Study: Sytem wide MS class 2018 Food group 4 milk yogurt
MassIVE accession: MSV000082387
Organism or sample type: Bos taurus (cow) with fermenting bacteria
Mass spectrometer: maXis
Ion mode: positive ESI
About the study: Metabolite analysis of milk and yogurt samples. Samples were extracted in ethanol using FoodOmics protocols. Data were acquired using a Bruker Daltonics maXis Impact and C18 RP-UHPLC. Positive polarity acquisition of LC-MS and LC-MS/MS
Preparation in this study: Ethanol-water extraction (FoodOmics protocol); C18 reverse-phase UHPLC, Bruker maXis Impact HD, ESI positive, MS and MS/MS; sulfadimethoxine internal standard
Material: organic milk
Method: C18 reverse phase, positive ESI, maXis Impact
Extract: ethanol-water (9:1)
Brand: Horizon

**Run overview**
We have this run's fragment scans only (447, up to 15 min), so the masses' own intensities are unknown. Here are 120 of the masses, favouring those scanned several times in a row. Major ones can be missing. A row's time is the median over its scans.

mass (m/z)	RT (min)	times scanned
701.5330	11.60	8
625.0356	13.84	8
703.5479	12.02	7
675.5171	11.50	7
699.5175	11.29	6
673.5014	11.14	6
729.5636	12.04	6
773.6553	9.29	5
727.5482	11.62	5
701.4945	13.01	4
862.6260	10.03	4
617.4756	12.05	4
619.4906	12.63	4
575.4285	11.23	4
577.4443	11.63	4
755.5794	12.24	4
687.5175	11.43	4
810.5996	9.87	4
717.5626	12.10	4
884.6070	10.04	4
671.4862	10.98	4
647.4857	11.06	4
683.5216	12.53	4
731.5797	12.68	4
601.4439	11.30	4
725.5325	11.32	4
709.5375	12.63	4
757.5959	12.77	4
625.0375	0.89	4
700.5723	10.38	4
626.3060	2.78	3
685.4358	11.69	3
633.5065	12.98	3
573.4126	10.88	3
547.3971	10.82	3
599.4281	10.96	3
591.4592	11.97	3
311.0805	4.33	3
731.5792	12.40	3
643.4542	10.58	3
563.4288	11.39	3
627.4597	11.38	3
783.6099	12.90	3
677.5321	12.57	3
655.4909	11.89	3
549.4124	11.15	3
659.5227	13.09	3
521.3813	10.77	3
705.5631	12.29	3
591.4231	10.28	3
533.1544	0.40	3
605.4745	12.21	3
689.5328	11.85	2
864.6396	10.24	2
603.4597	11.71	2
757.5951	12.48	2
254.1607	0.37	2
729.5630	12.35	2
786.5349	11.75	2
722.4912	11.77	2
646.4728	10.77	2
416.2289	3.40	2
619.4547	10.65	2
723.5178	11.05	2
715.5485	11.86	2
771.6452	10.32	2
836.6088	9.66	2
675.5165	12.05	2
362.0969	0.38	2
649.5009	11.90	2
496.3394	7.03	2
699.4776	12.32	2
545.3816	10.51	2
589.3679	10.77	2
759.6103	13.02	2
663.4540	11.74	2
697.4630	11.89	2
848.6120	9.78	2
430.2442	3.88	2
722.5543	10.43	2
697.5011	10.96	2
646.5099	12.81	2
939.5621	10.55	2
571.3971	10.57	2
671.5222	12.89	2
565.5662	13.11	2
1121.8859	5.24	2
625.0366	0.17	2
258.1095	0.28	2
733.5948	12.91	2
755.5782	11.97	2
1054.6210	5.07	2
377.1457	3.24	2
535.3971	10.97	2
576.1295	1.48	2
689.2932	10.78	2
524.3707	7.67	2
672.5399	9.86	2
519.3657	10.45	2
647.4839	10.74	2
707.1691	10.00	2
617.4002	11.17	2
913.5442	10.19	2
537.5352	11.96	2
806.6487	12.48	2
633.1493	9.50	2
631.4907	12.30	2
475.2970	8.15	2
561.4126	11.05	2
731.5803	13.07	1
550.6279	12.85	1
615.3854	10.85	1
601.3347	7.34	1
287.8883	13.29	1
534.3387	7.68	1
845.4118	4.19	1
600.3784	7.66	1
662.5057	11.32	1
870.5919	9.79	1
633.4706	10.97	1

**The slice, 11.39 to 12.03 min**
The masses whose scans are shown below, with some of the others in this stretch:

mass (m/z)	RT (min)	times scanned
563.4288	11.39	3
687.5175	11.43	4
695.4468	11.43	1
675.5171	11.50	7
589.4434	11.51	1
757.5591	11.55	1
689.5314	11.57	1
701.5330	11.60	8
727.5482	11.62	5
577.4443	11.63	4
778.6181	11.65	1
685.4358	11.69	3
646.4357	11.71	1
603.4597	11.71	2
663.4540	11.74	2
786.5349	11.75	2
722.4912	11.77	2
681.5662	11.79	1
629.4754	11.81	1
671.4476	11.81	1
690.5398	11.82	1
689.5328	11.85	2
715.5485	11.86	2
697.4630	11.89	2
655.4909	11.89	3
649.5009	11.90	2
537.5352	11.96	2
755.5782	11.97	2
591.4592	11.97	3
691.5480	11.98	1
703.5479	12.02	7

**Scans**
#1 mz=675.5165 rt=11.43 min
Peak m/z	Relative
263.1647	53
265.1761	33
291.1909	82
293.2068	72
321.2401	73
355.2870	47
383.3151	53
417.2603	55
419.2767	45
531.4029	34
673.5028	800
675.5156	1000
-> Best ion formula, uncertain: C39H72NaO7+. A better scan would help confirm this.

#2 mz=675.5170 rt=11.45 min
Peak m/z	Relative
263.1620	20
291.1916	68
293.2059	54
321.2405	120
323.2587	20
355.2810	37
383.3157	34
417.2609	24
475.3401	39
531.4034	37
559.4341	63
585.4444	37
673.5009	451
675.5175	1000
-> Best ion formula, uncertain: C39H72NaO7+. A better scan would help confirm this.

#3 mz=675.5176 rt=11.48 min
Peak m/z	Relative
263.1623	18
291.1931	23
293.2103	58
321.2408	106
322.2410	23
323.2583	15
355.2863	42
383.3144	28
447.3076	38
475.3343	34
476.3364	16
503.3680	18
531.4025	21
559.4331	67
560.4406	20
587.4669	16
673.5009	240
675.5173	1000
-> Best ion formula, uncertain: C39H72NaO7+. A better scan would help confirm this.

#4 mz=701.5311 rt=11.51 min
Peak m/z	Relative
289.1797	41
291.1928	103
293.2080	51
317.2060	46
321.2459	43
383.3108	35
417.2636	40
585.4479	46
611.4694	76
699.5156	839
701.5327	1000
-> Best ion formula, uncertain: C41H74NaO7+. A better scan would help confirm this.

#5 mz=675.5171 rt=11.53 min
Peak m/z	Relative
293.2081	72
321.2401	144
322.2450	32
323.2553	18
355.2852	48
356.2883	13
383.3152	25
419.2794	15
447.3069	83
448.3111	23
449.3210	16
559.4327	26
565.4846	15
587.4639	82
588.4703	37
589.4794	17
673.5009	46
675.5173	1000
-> Best ion formula, uncertain: C39H72NaO7+.
Peak assignments:
m/z 293.2081 C16H30NaO3+
m/z 323.2553 C18H36NaO3+
m/z 355.2852 C21H39O4+
m/z 383.3152 C23H43O4+
m/z 447.3069 C25H44NaO5+
m/z 449.3210 C25H46NaO5+
m/z 559.4327 C33H60NaO5+
m/z 675.5173 C39H72NaO7+ precursor

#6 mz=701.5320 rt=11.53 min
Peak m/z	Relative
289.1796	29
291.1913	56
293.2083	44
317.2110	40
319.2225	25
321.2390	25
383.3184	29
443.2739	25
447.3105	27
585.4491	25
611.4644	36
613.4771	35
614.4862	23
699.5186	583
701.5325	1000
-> Best ion formula, uncertain: C41H74NaO7+. A better scan would help confirm this.

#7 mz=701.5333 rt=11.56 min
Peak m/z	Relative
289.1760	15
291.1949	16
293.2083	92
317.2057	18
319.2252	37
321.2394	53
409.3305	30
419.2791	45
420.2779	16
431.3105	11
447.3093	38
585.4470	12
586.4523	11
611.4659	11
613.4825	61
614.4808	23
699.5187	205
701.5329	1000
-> Best ion formula, uncertain: C41H74NaO7+. A better scan would help confirm this. Confidence 0.80.
Peak assignments:
m/z 289.1760 C16H26NaO3+
m/z 291.1949 C18H27O3+
m/z 293.2083 C16H30NaO3+
m/z 321.2394 C18H34NaO3+
m/z 409.3305 C25H45O4+
m/z 419.2791 C25H39O5+
m/z 431.3105 C25H44NaO4+
m/z 585.4470 C35H62NaO5+
m/z 613.4825 C39H65O5+
m/z 701.5329 C41H74NaO7+ precursor

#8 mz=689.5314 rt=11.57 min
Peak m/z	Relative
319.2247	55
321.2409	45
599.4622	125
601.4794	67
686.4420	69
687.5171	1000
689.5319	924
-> Formula candidates: C37H73N2O9+, score 0.22. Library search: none.

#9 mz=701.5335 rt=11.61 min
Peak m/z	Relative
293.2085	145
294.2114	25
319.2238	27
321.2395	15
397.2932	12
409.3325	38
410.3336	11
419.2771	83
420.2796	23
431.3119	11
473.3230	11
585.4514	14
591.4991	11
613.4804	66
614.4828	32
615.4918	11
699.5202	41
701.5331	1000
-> Best ion formula, uncertain: C41H74NaO7+.
Peak assignments:
m/z 293.2085 C16H30NaO3+
m/z 319.2238 C18H32NaO3+
m/z 321.2395 C18H34NaO3+
m/z 431.3119 C25H44NaO4+
m/z 473.3230 C27H46NaO5+
m/z 591.4991 C37H67O5+
m/z 615.4918 C37H68NaO5+ (C4H6O2 lost)
m/z 701.5331 C41H74NaO7+ precursor

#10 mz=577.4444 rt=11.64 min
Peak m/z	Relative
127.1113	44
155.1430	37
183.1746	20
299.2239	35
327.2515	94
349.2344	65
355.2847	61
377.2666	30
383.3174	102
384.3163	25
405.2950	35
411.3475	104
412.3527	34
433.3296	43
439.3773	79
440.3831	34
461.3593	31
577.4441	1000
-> Best ion formula, uncertain: C33H62NaO6+.
Peak assignments:
m/z 127.1113 C8H15O+
m/z 155.1430 C10H19O+
m/z 183.1746 C12H23O+
m/z 327.2515 C19H35O4+
m/z 349.2344 C19H34NaO4+
m/z 355.2847 C21H39O4+
m/z 377.2666 C21H38NaO4+
m/z 405.2950 C23H42NaO4+
m/z 411.3475 C25H47O4+
m/z 433.3296 C25H46NaO4+
m/z 439.3773 C27H51O4+
m/z 461.3593 C27H50NaO4+
m/z 577.4441 C33H62NaO6+ precursor

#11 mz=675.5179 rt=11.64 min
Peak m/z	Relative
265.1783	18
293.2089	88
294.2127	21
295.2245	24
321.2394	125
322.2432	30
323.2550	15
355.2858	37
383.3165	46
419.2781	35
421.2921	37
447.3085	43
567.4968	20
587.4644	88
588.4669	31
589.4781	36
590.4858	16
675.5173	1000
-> Best ion formula, uncertain: C39H72NaO7+.
Peak assignments:
m/z 265.1783 C16H25O3+
m/z 295.2245 C16H32NaO3+
m/z 321.2394 C18H34NaO3+
m/z 323.2550 C18H36NaO3+
m/z 383.3165 C23H43O4+
m/z 447.3085 C25H44NaO5+
m/z 675.5173 C39H72NaO7+ precursor

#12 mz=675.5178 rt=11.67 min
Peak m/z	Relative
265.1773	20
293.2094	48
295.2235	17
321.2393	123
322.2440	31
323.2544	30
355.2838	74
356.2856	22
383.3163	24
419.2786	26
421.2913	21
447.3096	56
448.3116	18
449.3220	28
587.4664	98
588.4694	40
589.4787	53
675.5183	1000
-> Best ion formula, uncertain: C39H72NaO7+.
Peak assignments:
m/z 265.1773 C14H26NaO3+
m/z 295.2235 C16H32NaO3+
m/z 321.2393 C18H34NaO3+
m/z 323.2544 C18H36NaO3+
m/z 355.2838 C21H39O4+
m/z 383.3163 C23H43O4+
m/z 421.2913 C23H42NaO5+
m/z 449.3220 C25H46NaO5+
m/z 587.4664 C37H63O5+
m/z 675.5183 C39H72NaO7+ precursor

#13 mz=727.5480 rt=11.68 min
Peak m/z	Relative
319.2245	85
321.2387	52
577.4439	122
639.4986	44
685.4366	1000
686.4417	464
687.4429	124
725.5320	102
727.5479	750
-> Best ion formula, uncertain: C43H76NaO7+. Much of the strong signal is not assigned to this ion.

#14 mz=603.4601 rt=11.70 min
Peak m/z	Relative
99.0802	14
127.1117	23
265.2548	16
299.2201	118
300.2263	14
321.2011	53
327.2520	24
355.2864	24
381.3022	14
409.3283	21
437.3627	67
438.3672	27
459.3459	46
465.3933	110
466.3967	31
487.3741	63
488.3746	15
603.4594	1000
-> Best ion formula, uncertain: C35H64NaO6+.
Peak assignments:
m/z 99.0802 C6H11O+
m/z 127.1117 C8H15O+
m/z 299.2201 C17H31O4+
m/z 327.2520 C19H35O4+
m/z 437.3627 C27H49O4+
m/z 465.3933 C29H53O4+
m/z 487.3741 C29H52NaO4+
m/z 603.4594 C35H64NaO6+ precursor

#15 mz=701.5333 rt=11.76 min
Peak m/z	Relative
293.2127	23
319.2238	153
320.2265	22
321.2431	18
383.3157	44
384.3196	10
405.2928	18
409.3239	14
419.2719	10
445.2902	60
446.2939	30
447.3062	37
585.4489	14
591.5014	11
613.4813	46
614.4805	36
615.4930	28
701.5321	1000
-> Best ion formula, uncertain: C41H74NaO7+.
Peak assignments:
m/z 319.2238 C18H32NaO3+
m/z 321.2431 C20H33O3+
m/z 383.3157 C23H43O4+
m/z 445.2902 C25H42NaO5+
m/z 447.3062 C25H44NaO5+
m/z 585.4489 C35H62NaO5+
m/z 615.4930 C37H68NaO5+ (C4H6O2 lost)
m/z 701.5321 C41H74NaO7+ precursor

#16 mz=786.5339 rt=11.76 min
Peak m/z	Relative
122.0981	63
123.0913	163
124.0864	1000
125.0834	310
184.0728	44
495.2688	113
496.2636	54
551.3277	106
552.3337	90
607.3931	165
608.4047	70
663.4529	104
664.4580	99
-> Small ions: 124.0864 C6H10N3+, 123.0913 C7H11N2+. No confident formula. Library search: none.

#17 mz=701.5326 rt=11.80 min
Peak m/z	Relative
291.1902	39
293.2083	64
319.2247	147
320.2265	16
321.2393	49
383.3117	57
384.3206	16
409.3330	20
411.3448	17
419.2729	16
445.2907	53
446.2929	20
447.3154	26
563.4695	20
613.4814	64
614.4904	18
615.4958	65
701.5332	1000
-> Best ion formula, uncertain: C41H74NaO7+.
Peak assignments:
m/z 293.2083 C16H30NaO3+
m/z 321.2393 C18H34NaO3+
m/z 383.3117 C21H44NaO4+
m/z 445.2907 C25H42NaO5+
m/z 614.4904 C39H66O5+•
m/z 701.5332 C41H74NaO7+ precursor

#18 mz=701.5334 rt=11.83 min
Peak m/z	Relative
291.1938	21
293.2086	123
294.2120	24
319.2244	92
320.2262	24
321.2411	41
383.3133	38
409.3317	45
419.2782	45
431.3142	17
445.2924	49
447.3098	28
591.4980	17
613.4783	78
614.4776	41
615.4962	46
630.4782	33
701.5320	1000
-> Best ion formula, uncertain: C41H74NaO7+.
Peak assignments:
m/z 293.2086 C16H30NaO3+
m/z 321.2411 C20H33O3+
m/z 409.3317 C25H45O4+
m/z 419.2782 C25H39O5+
m/z 445.2924 C25H42NaO5+
m/z 447.3098 C27H43O5+
m/z 591.4980 C37H67O5+
m/z 630.4782 C37H67NaO6+•
m/z 701.5320 C41H74NaO7+ precursor

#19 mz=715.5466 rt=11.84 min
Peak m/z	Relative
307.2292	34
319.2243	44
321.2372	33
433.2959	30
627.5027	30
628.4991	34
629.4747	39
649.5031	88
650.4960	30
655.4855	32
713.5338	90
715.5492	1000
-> Best ion formula, uncertain: C42H76NaO7+.

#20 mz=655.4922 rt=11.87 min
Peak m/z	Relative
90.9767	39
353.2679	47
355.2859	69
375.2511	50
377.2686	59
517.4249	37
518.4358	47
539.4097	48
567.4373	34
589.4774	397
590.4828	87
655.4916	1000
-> Best ion formula, uncertain: C39H68NaO6+. A better scan would help confirm this. Confidence 0.74.
Peak assignments:
m/z 353.2679 C21H37O4+
m/z 377.2686 C23H37O4+
m/z 517.4249 C33H57O4+
m/z 589.4774 C35H66NaO5+ (C4H2O lost)
m/z 655.4916 C39H68NaO6+ precursor

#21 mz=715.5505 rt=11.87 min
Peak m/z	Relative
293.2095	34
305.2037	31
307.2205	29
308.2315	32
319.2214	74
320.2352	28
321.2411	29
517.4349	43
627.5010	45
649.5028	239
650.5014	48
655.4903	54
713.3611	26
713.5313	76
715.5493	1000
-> Best ion formula, uncertain: C42H76NaO7+. Confidence 0.59.
Peak assignments:
m/z 320.2352 C20H32O3+•
m/z 321.2411 C20H33O3+
m/z 655.4903 C39H68NaO6+ (C3H8O lost)
m/z 715.5493 C42H76NaO7+ precursor

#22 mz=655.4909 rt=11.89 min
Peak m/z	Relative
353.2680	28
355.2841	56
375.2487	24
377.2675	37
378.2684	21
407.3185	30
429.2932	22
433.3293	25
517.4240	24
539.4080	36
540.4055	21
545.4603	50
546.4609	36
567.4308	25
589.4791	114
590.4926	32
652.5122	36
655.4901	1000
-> C39H68NaO6+; most likely C39H68O6 as [M+Na]+. No structure assigned. Confidence 0.77. Likely class: Glycerolipids. A better scan would help confirm this.
Peak assignments:
m/z 353.2680 C21H37O4+
m/z 355.2841 C21H39O4+
m/z 375.2487 C21H36NaO4+
m/z 377.2675 C23H37O4+
m/z 539.4080 C33H56NaO4+
m/z 655.4901 C39H68NaO6+ precursor

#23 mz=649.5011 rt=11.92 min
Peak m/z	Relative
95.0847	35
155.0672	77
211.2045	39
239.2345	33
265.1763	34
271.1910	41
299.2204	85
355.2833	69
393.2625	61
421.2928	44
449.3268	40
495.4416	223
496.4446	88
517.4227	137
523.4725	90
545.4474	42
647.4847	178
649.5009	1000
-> Best ion formula, uncertain: C37H70NaO7+.
Peak assignments:
m/z 95.0847 C7H11+
m/z 155.0672 C6H12NaO3+
m/z 211.2045 C14H27O+
m/z 265.1763 C14H26NaO3+
m/z 271.1910 C15H27O4+
m/z 299.2204 C17H31O4+
m/z 355.2833 C21H39O4+
m/z 421.2928 C23H42NaO5+
m/z 495.4416 C31H59O4+
m/z 517.4227 C31H58NaO4+
m/z 523.4725 C33H63O4+
m/z 649.5009 C37H70NaO7+ precursor

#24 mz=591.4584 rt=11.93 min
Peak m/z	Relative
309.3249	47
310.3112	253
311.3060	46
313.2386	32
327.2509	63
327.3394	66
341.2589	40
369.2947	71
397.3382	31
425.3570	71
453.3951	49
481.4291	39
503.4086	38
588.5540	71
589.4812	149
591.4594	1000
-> Best ion formula, uncertain: C34H64NaO6+. A better scan would help confirm this.

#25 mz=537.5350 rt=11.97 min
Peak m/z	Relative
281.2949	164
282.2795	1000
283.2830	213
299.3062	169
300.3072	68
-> [M+H]+ of C34H68N2O2; a weak lead is N-[2-(hexadecanoylamino)ethyl]hexadecanamide, CCCCCCCCCCCCCCCC(=O)NCCNC(=O)CCCCCCCCCCCCCCC or something close to it. Confidence 0.68. Likely class: Fatty Acyls.
Peak assignments:
m/z 281.2949 C18H37N2+
m/z 282.2795 C18H36NO+
m/z 299.3062 C18H39N2O+

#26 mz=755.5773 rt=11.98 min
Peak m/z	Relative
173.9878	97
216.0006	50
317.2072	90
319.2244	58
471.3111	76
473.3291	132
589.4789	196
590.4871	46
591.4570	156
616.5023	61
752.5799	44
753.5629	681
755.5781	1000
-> Best ion formula, uncertain: C45H80NaO7+. A better scan would help confirm this.

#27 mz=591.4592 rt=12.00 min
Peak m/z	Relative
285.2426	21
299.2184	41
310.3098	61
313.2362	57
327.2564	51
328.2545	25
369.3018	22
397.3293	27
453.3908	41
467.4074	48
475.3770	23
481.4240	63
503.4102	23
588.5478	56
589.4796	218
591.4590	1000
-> Best ion formula, uncertain: C34H64NaO6+.

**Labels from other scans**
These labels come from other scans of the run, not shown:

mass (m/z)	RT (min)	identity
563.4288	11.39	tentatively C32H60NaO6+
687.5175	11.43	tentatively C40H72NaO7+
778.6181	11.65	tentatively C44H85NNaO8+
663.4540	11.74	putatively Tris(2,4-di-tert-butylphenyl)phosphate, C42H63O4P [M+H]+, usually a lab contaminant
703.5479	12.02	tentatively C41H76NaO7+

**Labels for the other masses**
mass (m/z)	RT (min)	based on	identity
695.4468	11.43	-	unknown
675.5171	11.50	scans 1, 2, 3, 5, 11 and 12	tentatively C39H72NaO7+
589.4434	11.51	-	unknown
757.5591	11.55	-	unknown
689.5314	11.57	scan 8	unknown
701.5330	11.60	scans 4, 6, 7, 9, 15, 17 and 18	tentatively C41H74NaO7+
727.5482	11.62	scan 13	tentatively C43H76NaO7+ (the spectrum may be mixed)
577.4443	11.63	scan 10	tentatively C33H62NaO6+
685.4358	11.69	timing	probably [M+Na]+ of the molecule that gives 663.4540 (putatively Tris(2,4-di-tert-butylphenyl)phosphate), usually a lab contaminant
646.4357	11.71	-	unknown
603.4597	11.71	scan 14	tentatively C35H64NaO6+
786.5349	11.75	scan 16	unknown
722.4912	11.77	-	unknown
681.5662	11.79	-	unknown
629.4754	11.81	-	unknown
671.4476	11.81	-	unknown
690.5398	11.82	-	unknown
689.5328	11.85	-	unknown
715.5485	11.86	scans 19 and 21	tentatively C42H76NaO7+
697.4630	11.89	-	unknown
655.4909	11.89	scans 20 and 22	probably C39H68O6 [M+Na]+
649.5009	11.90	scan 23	tentatively C37H70NaO7+
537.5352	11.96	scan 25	tentatively N-[2-(hexadecanoylamino)ethyl]hexadecanamide or an isomer, C34H68N2O2 [M+H]+, usually a lab contaminant
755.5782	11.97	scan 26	tentatively C45H80NaO7+
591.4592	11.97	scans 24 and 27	tentatively C34H64NaO6+
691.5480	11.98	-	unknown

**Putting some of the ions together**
- At 11.74 min, 2 masses probably come from one molecule, putatively Tris(2,4-di-tert-butylphenyl)phosphate (C42H63O4P), usually a lab contaminant: 663.4540 [M+H]+ and 685.4358 [M+Na]+.